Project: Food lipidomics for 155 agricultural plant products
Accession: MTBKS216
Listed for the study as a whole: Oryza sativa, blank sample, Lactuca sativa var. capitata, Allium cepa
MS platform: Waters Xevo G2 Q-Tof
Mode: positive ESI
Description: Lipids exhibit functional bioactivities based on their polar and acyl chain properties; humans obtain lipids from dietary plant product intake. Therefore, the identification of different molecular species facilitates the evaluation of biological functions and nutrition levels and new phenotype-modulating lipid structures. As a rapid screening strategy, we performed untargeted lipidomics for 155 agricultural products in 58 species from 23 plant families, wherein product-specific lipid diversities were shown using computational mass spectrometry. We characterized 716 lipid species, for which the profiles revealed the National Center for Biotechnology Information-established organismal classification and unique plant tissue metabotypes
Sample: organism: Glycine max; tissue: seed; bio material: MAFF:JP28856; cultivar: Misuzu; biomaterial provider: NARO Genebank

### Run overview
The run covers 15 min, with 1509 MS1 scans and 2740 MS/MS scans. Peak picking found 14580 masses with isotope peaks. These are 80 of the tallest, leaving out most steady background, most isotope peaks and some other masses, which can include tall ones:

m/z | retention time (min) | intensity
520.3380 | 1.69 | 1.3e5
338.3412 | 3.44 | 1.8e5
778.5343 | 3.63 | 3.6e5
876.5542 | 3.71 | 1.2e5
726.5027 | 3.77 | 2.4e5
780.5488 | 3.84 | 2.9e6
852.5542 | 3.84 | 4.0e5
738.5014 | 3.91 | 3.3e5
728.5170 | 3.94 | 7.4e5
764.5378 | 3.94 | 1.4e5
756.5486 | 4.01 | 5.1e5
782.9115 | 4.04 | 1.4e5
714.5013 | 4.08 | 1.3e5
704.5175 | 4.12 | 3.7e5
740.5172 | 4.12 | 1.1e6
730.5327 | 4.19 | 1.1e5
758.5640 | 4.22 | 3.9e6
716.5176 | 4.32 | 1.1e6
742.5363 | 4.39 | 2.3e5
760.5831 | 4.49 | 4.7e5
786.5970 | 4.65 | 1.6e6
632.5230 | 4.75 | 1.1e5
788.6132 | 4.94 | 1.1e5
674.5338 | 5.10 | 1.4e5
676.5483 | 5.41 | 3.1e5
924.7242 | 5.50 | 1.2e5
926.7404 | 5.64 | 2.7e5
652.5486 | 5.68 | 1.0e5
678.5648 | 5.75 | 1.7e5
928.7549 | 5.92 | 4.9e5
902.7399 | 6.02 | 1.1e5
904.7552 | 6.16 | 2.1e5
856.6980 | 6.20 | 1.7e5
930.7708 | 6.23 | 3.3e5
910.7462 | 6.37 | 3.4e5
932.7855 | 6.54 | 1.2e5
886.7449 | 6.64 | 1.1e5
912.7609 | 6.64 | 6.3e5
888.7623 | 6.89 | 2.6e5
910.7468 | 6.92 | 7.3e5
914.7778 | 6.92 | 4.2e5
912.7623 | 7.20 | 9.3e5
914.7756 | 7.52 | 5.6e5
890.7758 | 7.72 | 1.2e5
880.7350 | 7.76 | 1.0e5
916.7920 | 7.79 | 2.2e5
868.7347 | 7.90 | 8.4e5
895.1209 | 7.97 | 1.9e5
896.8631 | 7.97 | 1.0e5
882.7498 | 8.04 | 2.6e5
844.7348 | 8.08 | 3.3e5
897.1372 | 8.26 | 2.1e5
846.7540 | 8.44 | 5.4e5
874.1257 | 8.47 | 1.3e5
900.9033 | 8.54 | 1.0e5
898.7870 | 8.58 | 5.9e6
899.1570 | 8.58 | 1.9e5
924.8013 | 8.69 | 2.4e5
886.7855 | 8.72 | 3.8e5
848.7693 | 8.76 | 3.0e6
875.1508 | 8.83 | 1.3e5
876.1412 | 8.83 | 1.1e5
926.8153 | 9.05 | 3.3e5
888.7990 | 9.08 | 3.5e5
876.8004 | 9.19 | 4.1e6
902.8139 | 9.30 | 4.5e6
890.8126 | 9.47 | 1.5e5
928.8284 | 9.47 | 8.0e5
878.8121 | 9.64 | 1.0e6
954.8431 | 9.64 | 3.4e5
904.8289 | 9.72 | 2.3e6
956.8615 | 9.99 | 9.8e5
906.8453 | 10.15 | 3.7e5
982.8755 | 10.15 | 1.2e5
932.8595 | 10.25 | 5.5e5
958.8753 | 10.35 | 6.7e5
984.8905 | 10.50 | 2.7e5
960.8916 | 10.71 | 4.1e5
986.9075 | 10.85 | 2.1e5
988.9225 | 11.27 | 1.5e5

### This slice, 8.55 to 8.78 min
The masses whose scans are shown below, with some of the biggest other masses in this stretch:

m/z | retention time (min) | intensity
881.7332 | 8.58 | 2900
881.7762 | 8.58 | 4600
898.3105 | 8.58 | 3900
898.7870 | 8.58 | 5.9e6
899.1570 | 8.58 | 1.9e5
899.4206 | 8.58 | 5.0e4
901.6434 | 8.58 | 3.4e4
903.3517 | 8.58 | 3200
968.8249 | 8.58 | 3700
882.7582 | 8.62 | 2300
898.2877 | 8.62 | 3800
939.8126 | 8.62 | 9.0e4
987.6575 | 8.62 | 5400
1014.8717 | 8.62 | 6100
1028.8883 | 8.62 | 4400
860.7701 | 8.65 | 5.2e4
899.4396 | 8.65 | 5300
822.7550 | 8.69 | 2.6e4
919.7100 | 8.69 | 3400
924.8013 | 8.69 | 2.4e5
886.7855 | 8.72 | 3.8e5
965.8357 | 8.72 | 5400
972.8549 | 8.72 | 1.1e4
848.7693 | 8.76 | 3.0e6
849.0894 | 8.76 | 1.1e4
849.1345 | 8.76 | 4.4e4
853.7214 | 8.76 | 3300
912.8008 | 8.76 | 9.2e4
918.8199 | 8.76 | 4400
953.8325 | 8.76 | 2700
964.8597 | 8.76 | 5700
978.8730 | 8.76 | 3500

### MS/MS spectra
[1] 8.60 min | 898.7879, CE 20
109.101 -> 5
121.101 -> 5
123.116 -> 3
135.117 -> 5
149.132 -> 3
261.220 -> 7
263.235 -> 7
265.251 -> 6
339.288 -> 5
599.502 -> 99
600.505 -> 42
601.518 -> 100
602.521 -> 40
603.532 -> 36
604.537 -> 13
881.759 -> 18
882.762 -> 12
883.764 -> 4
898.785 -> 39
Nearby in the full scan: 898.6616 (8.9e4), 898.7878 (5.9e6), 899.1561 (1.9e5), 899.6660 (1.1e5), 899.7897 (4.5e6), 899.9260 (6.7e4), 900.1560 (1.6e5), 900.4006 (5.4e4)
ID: [M+NH4]+ of TG 54:5, C57H100O6 (rule-based lipid annotation).
Peak assignments:
- m/z 109.101 C8H13+
- m/z 121.101 C9H13+
- m/z 135.117 C10H15+
- m/z 261.220 C18H29O+
- m/z 265.251 C18H33O+
- m/z 339.288 C21H39O3+
- m/z 599.502 C39H67O4+
- m/z 601.518 C39H69O4+
- m/z 603.532 C39H71O4+
- m/z 881.759 C57H101O6+
- m/z 882.762 C56H100NO6+
- m/z 898.785 C57H104NO6+ precursor

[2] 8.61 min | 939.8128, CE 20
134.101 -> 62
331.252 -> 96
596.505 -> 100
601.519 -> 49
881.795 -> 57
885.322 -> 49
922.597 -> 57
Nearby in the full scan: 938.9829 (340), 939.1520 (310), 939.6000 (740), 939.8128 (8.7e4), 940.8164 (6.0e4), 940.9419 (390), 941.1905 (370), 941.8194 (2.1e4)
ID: The ion is C59H107N2O6+. Another ion of the same compound would help confirm this.
Peak assignments:
- m/z 596.505 C39H66NO3+
- m/z 881.795 C58H105O5+

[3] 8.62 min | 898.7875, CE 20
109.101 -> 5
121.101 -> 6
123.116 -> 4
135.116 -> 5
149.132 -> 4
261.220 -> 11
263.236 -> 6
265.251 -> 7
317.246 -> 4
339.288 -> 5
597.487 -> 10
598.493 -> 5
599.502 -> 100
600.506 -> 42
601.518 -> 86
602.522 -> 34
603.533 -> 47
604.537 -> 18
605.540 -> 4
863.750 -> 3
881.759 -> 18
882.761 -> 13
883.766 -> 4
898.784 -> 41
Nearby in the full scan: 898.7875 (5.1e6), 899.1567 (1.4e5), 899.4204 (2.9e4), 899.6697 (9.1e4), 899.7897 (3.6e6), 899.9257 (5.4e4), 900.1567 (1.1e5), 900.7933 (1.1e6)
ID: triacylglycerol; TG 54:5; C57H100O6; [M+NH4]+.
Peak assignments:
- m/z 109.101 C8H13+
- m/z 121.101 C9H13+
- m/z 135.116 C10H15+
- m/z 261.220 C18H29O+
- m/z 263.236 C18H31O+
- m/z 265.251 C18H33O+
- m/z 339.288 C21H39O3+
- m/z 597.487 C39H65O4+
- m/z 599.502 C39H67O4+
- m/z 601.518 C39H69O4+
- m/z 603.533 C39H71O4+
- m/z 881.759 C57H101O6+
- m/z 882.761 C56H100NO6+
- m/z 898.784 C57H104NO6+ precursor

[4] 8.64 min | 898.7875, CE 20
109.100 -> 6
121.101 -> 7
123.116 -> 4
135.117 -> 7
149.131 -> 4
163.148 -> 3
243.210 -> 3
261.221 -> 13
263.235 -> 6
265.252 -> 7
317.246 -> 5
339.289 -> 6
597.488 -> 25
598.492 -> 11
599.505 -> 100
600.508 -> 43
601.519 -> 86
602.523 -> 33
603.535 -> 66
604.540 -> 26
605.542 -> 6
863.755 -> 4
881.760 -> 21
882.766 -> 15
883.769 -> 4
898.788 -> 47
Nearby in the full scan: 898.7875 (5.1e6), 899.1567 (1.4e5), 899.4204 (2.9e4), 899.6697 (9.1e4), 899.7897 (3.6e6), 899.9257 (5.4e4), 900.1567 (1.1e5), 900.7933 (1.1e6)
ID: triacylglycerol; TG 54:5; C57H100O6; [M+NH4]+.
Peak assignments:
- m/z 109.100 C8H13+
- m/z 121.101 C9H13+
- m/z 135.117 C10H15+
- m/z 261.221 C18H29O+
- m/z 263.235 C18H31O+
- m/z 265.252 C18H33O+
- m/z 317.246 C21H33O2+
- m/z 339.289 C21H39O3+
- m/z 597.488 C39H65O4+
- m/z 599.505 C39H67O4+
- m/z 601.519 C39H69O4+
- m/z 603.535 C39H71O4+
- m/z 881.760 C57H101O6+
- m/z 898.788 C57H104NO6+ precursor

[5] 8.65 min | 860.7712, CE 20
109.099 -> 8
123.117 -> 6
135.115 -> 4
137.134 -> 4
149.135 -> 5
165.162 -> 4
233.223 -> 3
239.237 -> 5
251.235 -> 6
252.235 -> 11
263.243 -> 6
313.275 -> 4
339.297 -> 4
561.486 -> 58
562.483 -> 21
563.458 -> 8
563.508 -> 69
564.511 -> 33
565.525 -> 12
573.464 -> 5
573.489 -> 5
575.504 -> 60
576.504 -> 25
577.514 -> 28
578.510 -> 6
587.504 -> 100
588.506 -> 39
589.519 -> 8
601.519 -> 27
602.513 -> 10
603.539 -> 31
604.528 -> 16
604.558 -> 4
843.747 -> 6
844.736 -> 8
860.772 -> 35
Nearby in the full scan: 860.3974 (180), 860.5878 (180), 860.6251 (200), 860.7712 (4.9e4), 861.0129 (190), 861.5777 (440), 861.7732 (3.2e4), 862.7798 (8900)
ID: The ion is C54H102NO6+. Likely class: Glycerolipids.
Peak assignments:
- m/z 123.117 C9H15+
- m/z 239.237 C16H31O+
- m/z 252.235 C16H30NO+
- m/z 561.486 C36H65O4+
- m/z 562.483 C35H64NO4+
- m/z 563.508 C36H67O4+
- m/z 565.525 C36H69O4+
- m/z 573.489 C37H65O4+
- m/z 575.504 C37H67O4+
- m/z 587.504 C38H67O4+
- m/z 589.519 C38H69O4+
- m/z 601.519 C39H69O4+
- m/z 602.513 C38H68NO4+
- m/z 603.539 C39H71O4+
- m/z 604.528 C38H70NO4+
- m/z 843.747 C54H99O6+
- m/z 844.736 C53H98NO6+
- m/z 860.772 C54H102NO6+ precursor

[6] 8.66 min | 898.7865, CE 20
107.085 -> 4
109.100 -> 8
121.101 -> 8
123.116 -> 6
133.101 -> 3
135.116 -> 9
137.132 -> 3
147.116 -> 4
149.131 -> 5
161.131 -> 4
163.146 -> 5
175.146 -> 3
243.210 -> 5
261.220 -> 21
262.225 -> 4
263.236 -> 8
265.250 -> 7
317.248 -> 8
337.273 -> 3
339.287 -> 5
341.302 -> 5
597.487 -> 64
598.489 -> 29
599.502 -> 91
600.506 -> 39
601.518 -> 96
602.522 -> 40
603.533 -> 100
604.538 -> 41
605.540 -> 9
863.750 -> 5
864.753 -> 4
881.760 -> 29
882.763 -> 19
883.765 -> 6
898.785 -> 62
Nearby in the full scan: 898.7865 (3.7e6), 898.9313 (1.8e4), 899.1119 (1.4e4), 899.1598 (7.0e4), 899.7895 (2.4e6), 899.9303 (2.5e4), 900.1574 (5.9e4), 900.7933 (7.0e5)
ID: [M+NH4]+ of TG 54:5, C57H100O6 (rule-based lipid annotation).
Peak assignments:
- m/z 109.100 C8H13+
- m/z 121.101 C9H13+
- m/z 243.210 C18H27+
- m/z 261.220 C18H29O+
- m/z 263.236 C18H31O+
- m/z 317.248 C21H33O2+
- m/z 597.487 C39H65O4+
- m/z 599.502 C39H67O4+
- m/z 601.518 C39H69O4+
- m/z 603.533 C39H71O4+
- m/z 863.750 C57H99O5+
- m/z 881.760 C57H101O6+
- m/z 882.763 C56H100NO6+
- m/z 898.785 C57H104NO6+ precursor

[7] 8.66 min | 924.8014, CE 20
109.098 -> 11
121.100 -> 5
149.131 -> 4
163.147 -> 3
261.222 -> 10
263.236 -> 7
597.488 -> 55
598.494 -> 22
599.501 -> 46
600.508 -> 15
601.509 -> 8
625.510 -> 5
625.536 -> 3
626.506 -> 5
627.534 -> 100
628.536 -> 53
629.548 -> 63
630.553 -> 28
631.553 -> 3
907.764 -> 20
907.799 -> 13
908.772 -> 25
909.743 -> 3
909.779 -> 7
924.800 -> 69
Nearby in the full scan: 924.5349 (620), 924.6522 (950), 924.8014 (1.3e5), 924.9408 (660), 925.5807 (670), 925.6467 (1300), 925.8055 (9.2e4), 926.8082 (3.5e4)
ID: The ion is C59H106NO6+. Likely class: Glycerolipids.
Peak assignments:
- m/z 121.100 C9H13+
- m/z 261.222 C18H29O+
- m/z 263.236 C18H31O+
- m/z 597.488 C39H65O4+
- m/z 599.501 C39H67O4+
- m/z 627.534 C41H71O4+
- m/z 628.536 C40H70NO4+
- m/z 629.548 C41H73O4+
- m/z 908.772 C58H102NO6+
- m/z 924.800 C59H106NO6+ precursor

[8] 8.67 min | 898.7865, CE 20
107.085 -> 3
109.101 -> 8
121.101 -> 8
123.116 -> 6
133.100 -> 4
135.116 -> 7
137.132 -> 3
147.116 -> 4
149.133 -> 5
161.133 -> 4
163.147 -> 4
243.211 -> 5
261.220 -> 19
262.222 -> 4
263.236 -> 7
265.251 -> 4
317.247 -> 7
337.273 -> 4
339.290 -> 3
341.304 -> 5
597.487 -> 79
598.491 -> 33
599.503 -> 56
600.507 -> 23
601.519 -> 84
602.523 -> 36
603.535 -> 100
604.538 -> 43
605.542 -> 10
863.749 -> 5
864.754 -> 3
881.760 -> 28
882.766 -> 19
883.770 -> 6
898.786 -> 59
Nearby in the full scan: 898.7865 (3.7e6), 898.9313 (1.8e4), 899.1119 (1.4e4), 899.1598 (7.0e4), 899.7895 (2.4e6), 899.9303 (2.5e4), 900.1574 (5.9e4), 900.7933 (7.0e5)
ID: [M+NH4]+ of TG 54:5, C57H100O6 (rule-based lipid annotation).
Peak assignments:
- m/z 109.101 C8H13+
- m/z 121.101 C9H13+
- m/z 123.116 C9H15+
- m/z 135.116 C10H15+
- m/z 149.133 C11H17+
- m/z 243.211 C18H27+
- m/z 261.220 C18H29O+
- m/z 263.236 C18H31O+
- m/z 317.247 C21H33O2+
- m/z 341.304 C21H41O3+
- m/z 597.487 C39H65O4+
- m/z 599.503 C39H67O4+
- m/z 601.519 C39H69O4+
- m/z 603.535 C39H71O4+
- m/z 863.749 C57H99O5+
- m/z 881.760 C57H101O6+
- m/z 898.786 C57H104NO6+ precursor

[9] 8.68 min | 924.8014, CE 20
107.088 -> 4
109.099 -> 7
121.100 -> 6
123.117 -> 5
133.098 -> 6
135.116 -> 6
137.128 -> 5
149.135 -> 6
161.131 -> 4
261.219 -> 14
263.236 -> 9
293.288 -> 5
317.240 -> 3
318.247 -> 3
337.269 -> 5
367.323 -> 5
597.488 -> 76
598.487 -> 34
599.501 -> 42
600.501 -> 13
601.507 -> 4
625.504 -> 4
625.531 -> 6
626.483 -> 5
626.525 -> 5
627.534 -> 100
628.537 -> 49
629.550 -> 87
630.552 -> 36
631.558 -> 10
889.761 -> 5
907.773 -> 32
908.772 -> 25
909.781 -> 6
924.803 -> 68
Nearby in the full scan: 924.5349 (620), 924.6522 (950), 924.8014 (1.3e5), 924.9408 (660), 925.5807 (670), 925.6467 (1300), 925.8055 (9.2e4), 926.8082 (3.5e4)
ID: The ion is C59H106NO6+. Likely class: Glycerolipids.
Peak assignments:
- m/z 121.100 C9H13+
- m/z 123.117 C9H15+
- m/z 263.236 C18H31O+
- m/z 367.323 C23H43O3+
- m/z 597.488 C39H65O4+
- m/z 598.487 C38H64NO4+
- m/z 599.501 C39H67O4+
- m/z 600.501 C38H66NO4+
- m/z 626.483 C39H64NO5+
- m/z 627.534 C41H71O4+
- m/z 629.550 C41H73O4+
- m/z 889.761 C59H101O5+
- m/z 907.773 C59H103O6+
- m/z 908.772 C58H102NO6+
- m/z 924.803 C59H106NO6+ precursor

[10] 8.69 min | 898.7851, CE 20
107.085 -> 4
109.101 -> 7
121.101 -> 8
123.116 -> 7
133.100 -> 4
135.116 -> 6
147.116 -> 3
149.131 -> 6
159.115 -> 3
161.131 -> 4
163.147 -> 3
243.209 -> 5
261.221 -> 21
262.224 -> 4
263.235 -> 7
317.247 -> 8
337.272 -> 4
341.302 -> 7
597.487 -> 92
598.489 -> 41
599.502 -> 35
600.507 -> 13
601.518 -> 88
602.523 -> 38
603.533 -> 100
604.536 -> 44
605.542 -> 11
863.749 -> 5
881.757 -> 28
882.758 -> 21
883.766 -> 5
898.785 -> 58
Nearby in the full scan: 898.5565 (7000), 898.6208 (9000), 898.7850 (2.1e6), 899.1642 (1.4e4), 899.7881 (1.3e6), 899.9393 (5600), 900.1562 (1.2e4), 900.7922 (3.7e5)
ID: The ion is C57H104NO6+. Likely class: Glycerolipids.
Peak assignments:
- m/z 107.085 C8H11+
- m/z 109.101 C8H13+
- m/z 121.101 C9H13+
- m/z 123.116 C9H15+
- m/z 133.100 C10H13+
- m/z 135.116 C10H15+
- m/z 261.221 C18H29O+
- m/z 317.247 C21H33O2+
- m/z 337.272 C21H37O3+
- m/z 597.487 C39H65O4+
- m/z 599.502 C39H67O4+
- m/z 601.518 C39H69O4+
- m/z 603.533 C39H71O4+
- m/z 863.749 C57H99O5+
- m/z 881.757 C57H101O6+
- m/z 882.758 C56H100NO6+
- m/z 898.785 C57H104NO6+ precursor

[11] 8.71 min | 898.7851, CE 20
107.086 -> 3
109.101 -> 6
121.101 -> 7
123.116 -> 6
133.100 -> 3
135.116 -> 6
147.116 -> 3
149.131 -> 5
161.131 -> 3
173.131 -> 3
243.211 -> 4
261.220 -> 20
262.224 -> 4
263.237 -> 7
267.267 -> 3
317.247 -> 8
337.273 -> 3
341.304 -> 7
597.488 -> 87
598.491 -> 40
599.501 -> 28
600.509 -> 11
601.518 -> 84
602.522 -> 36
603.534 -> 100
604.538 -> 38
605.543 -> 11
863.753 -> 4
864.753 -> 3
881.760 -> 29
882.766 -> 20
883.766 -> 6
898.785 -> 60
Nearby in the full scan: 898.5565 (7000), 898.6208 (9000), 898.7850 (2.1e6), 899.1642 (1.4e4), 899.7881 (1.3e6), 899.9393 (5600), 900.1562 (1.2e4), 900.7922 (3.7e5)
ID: [M+NH4]+ of TG 54:5, C57H100O6 (rule-based lipid annotation).
Peak assignments:
- m/z 109.101 C8H13+
- m/z 121.101 C9H13+
- m/z 123.116 C9H15+
- m/z 135.116 C10H15+
- m/z 243.211 C18H27+
- m/z 261.220 C18H29O+
- m/z 263.237 C18H31O+
- m/z 317.247 C21H33O2+
- m/z 341.304 C21H41O3+
- m/z 597.488 C39H65O4+
- m/z 599.501 C39H67O4+
- m/z 601.518 C39H69O4+
- m/z 603.534 C39H71O4+
- m/z 863.753 C57H99O5+
- m/z 881.760 C57H101O6+
- m/z 898.785 C57H104NO6+ precursor

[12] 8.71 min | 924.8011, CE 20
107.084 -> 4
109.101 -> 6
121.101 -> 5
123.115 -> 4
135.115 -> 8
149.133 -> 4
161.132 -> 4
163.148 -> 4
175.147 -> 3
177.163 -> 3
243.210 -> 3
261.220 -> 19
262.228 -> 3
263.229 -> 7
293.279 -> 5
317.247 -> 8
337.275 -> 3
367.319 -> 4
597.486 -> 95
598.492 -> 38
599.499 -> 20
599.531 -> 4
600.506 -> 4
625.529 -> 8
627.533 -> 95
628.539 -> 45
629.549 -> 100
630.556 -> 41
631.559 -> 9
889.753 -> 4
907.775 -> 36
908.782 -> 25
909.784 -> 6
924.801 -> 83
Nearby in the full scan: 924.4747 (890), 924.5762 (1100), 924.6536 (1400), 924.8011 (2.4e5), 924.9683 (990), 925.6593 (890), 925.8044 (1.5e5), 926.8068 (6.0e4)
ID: Lipid: TG 56:6 (C59H102O6, [M+NH4]+).
Peak assignments:
- m/z 109.101 C8H13+
- m/z 121.101 C9H13+
- m/z 149.133 C11H17+
- m/z 163.148 C12H19+
- m/z 261.220 C18H29O+
- m/z 317.247 C21H33O2+
- m/z 597.486 C39H65O4+
- m/z 627.533 C41H71O4+
- m/z 629.549 C41H73O4+
- m/z 907.775 C59H103O6+
- m/z 924.801 C59H106NO6+ precursor

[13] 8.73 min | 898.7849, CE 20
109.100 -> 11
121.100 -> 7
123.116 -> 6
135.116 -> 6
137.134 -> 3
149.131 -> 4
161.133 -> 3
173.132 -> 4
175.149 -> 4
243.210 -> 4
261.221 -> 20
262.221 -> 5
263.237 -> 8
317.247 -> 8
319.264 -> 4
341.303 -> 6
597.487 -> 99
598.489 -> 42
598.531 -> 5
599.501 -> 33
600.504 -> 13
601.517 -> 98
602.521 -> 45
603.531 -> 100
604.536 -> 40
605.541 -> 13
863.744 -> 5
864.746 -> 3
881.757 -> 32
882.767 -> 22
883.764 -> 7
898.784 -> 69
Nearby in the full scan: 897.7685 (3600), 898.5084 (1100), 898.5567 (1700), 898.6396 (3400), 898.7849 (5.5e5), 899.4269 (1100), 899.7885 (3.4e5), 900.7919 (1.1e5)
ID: The ion is C57H104NO6+. Likely class: Glycerolipids.
Peak assignments:
- m/z 123.116 C9H15+
- m/z 135.116 C10H15+
- m/z 243.210 C18H27+
- m/z 261.221 C18H29O+
- m/z 263.237 C18H31O+
- m/z 317.247 C21H33O2+
- m/z 319.264 C21H35O2+
- m/z 341.303 C21H41O3+
- m/z 597.487 C39H65O4+
- m/z 599.501 C39H67O4+
- m/z 601.517 C39H69O4+
- m/z 603.531 C39H71O4+
- m/z 863.744 C57H99O5+
- m/z 881.757 C57H101O6+
- m/z 898.784 C57H104NO6+ precursor

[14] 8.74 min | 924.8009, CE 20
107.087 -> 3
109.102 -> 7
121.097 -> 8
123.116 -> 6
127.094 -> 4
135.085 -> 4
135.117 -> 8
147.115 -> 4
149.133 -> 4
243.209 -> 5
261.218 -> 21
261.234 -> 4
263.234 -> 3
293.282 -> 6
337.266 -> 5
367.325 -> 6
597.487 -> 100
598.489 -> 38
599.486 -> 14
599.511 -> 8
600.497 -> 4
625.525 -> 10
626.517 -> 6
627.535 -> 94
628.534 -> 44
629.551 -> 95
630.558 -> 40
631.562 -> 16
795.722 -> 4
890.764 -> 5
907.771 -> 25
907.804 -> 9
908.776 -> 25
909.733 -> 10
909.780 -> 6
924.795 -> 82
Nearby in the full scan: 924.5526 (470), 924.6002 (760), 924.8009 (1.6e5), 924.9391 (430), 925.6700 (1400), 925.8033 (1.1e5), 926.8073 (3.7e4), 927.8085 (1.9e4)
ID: The ion is C59H106NO6+. Likely class: Glycerolipids.
Peak assignments:
- m/z 109.102 C8H13+
- m/z 123.116 C9H15+
- m/z 135.117 C10H15+
- m/z 149.133 C11H17+
- m/z 243.209 C18H27+
- m/z 597.487 C39H65O4+
- m/z 600.497 C38H66NO4+
- m/z 625.525 C41H69O4+
- m/z 626.517 C40H68NO4+
- m/z 627.535 C41H71O4+
- m/z 628.534 C40H70NO4+
- m/z 629.551 C41H73O4+
- m/z 795.722 C53H95O4+
- m/z 890.764 C58H100NO5+
- m/z 907.771 C59H103O6+
- m/z 908.776 C58H102NO6+
- m/z 924.795 C59H106NO6+ precursor

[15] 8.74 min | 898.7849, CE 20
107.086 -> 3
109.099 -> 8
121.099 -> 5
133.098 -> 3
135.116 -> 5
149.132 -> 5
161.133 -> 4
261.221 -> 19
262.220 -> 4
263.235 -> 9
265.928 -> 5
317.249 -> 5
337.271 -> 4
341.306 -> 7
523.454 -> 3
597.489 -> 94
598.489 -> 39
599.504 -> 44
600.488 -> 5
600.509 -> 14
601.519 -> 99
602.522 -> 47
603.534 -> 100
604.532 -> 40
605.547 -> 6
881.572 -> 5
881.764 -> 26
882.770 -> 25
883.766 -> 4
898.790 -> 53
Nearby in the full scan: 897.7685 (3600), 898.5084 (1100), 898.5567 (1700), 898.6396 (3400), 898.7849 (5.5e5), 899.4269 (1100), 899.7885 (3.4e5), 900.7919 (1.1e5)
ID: The ion is C57H104NO6+. Likely class: Glycerolipids.
Peak assignments:
- m/z 135.116 C10H15+
- m/z 149.132 C11H17+
- m/z 261.221 C18H29O+
- m/z 317.249 C21H33O2+
- m/z 341.306 C21H41O3+
- m/z 597.489 C39H65O4+
- m/z 598.489 C38H64NO4+
- m/z 599.504 C39H67O4+
- m/z 601.519 C39H69O4+
- m/z 603.534 C39H71O4+
- m/z 604.532 C38H70NO4+
- m/z 605.547 C39H73O4+
- m/z 881.764 C57H101O6+
- m/z 898.790 C57H104NO6+ precursor

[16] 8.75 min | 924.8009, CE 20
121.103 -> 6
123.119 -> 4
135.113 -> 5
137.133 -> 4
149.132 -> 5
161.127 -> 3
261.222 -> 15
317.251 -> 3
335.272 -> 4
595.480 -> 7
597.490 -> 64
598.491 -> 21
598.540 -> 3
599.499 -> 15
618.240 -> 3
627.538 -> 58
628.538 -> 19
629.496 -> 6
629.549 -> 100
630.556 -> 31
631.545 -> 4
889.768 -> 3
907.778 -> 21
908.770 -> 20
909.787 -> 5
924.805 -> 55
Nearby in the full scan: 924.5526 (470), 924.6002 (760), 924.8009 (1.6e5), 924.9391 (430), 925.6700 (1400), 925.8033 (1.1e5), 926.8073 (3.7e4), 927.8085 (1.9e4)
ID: Lipid: TG 56:6 (C59H102O6, [M+NH4]+).
Peak assignments:
- m/z 137.133 C10H17+
- m/z 149.132 C11H17+
- m/z 261.222 C18H29O+
- m/z 335.272 C25H35+
- m/z 597.490 C39H65O4+
- m/z 627.538 C41H71O4+
- m/z 629.549 C41H73O4+
- m/z 907.778 C59H103O6+
- m/z 908.770 C58H102NO6+
- m/z 924.805 C59H106NO6+ precursor

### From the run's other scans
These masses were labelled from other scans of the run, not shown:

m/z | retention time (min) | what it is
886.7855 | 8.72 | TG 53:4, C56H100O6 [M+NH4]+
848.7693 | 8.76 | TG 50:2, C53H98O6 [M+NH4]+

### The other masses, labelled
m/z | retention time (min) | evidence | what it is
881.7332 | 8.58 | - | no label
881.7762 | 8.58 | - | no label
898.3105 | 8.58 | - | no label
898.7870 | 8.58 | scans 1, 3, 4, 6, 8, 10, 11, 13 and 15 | TG 54:5, C57H100O6 [M+NH4]+
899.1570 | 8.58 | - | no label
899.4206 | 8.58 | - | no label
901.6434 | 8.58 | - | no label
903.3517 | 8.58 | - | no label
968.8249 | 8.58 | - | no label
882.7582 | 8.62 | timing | probably an in-source fragment of the molecule that gives 898.7870 (TG 54:5)
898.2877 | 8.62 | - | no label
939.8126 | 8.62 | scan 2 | probably C59H107N2O6+
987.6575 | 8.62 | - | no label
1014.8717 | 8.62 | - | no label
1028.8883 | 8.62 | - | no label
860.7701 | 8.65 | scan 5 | C54H102NO6+
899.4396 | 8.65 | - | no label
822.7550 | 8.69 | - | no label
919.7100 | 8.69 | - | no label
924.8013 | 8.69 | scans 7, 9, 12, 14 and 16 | TG 56:6, C59H102O6 [M+NH4]+
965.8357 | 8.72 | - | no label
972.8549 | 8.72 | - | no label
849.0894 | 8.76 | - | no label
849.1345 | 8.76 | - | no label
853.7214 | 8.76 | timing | probably [M+Na]+ of the molecule that gives 848.7693 (TG 50:2)
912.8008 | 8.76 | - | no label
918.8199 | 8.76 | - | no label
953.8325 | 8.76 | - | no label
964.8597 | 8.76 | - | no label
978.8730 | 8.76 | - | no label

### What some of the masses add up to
- At 8.58 min, 2 masses probably come from one molecule, TG 54:5 (C57H100O6): 898.7870 [M+NH4]+ and 882.7582 fragment.
- At 8.76 min, 2 masses probably come from one molecule, TG 50:2 (C53H98O6): 848.7693 [M+NH4]+ and 853.7214 [M+Na]+.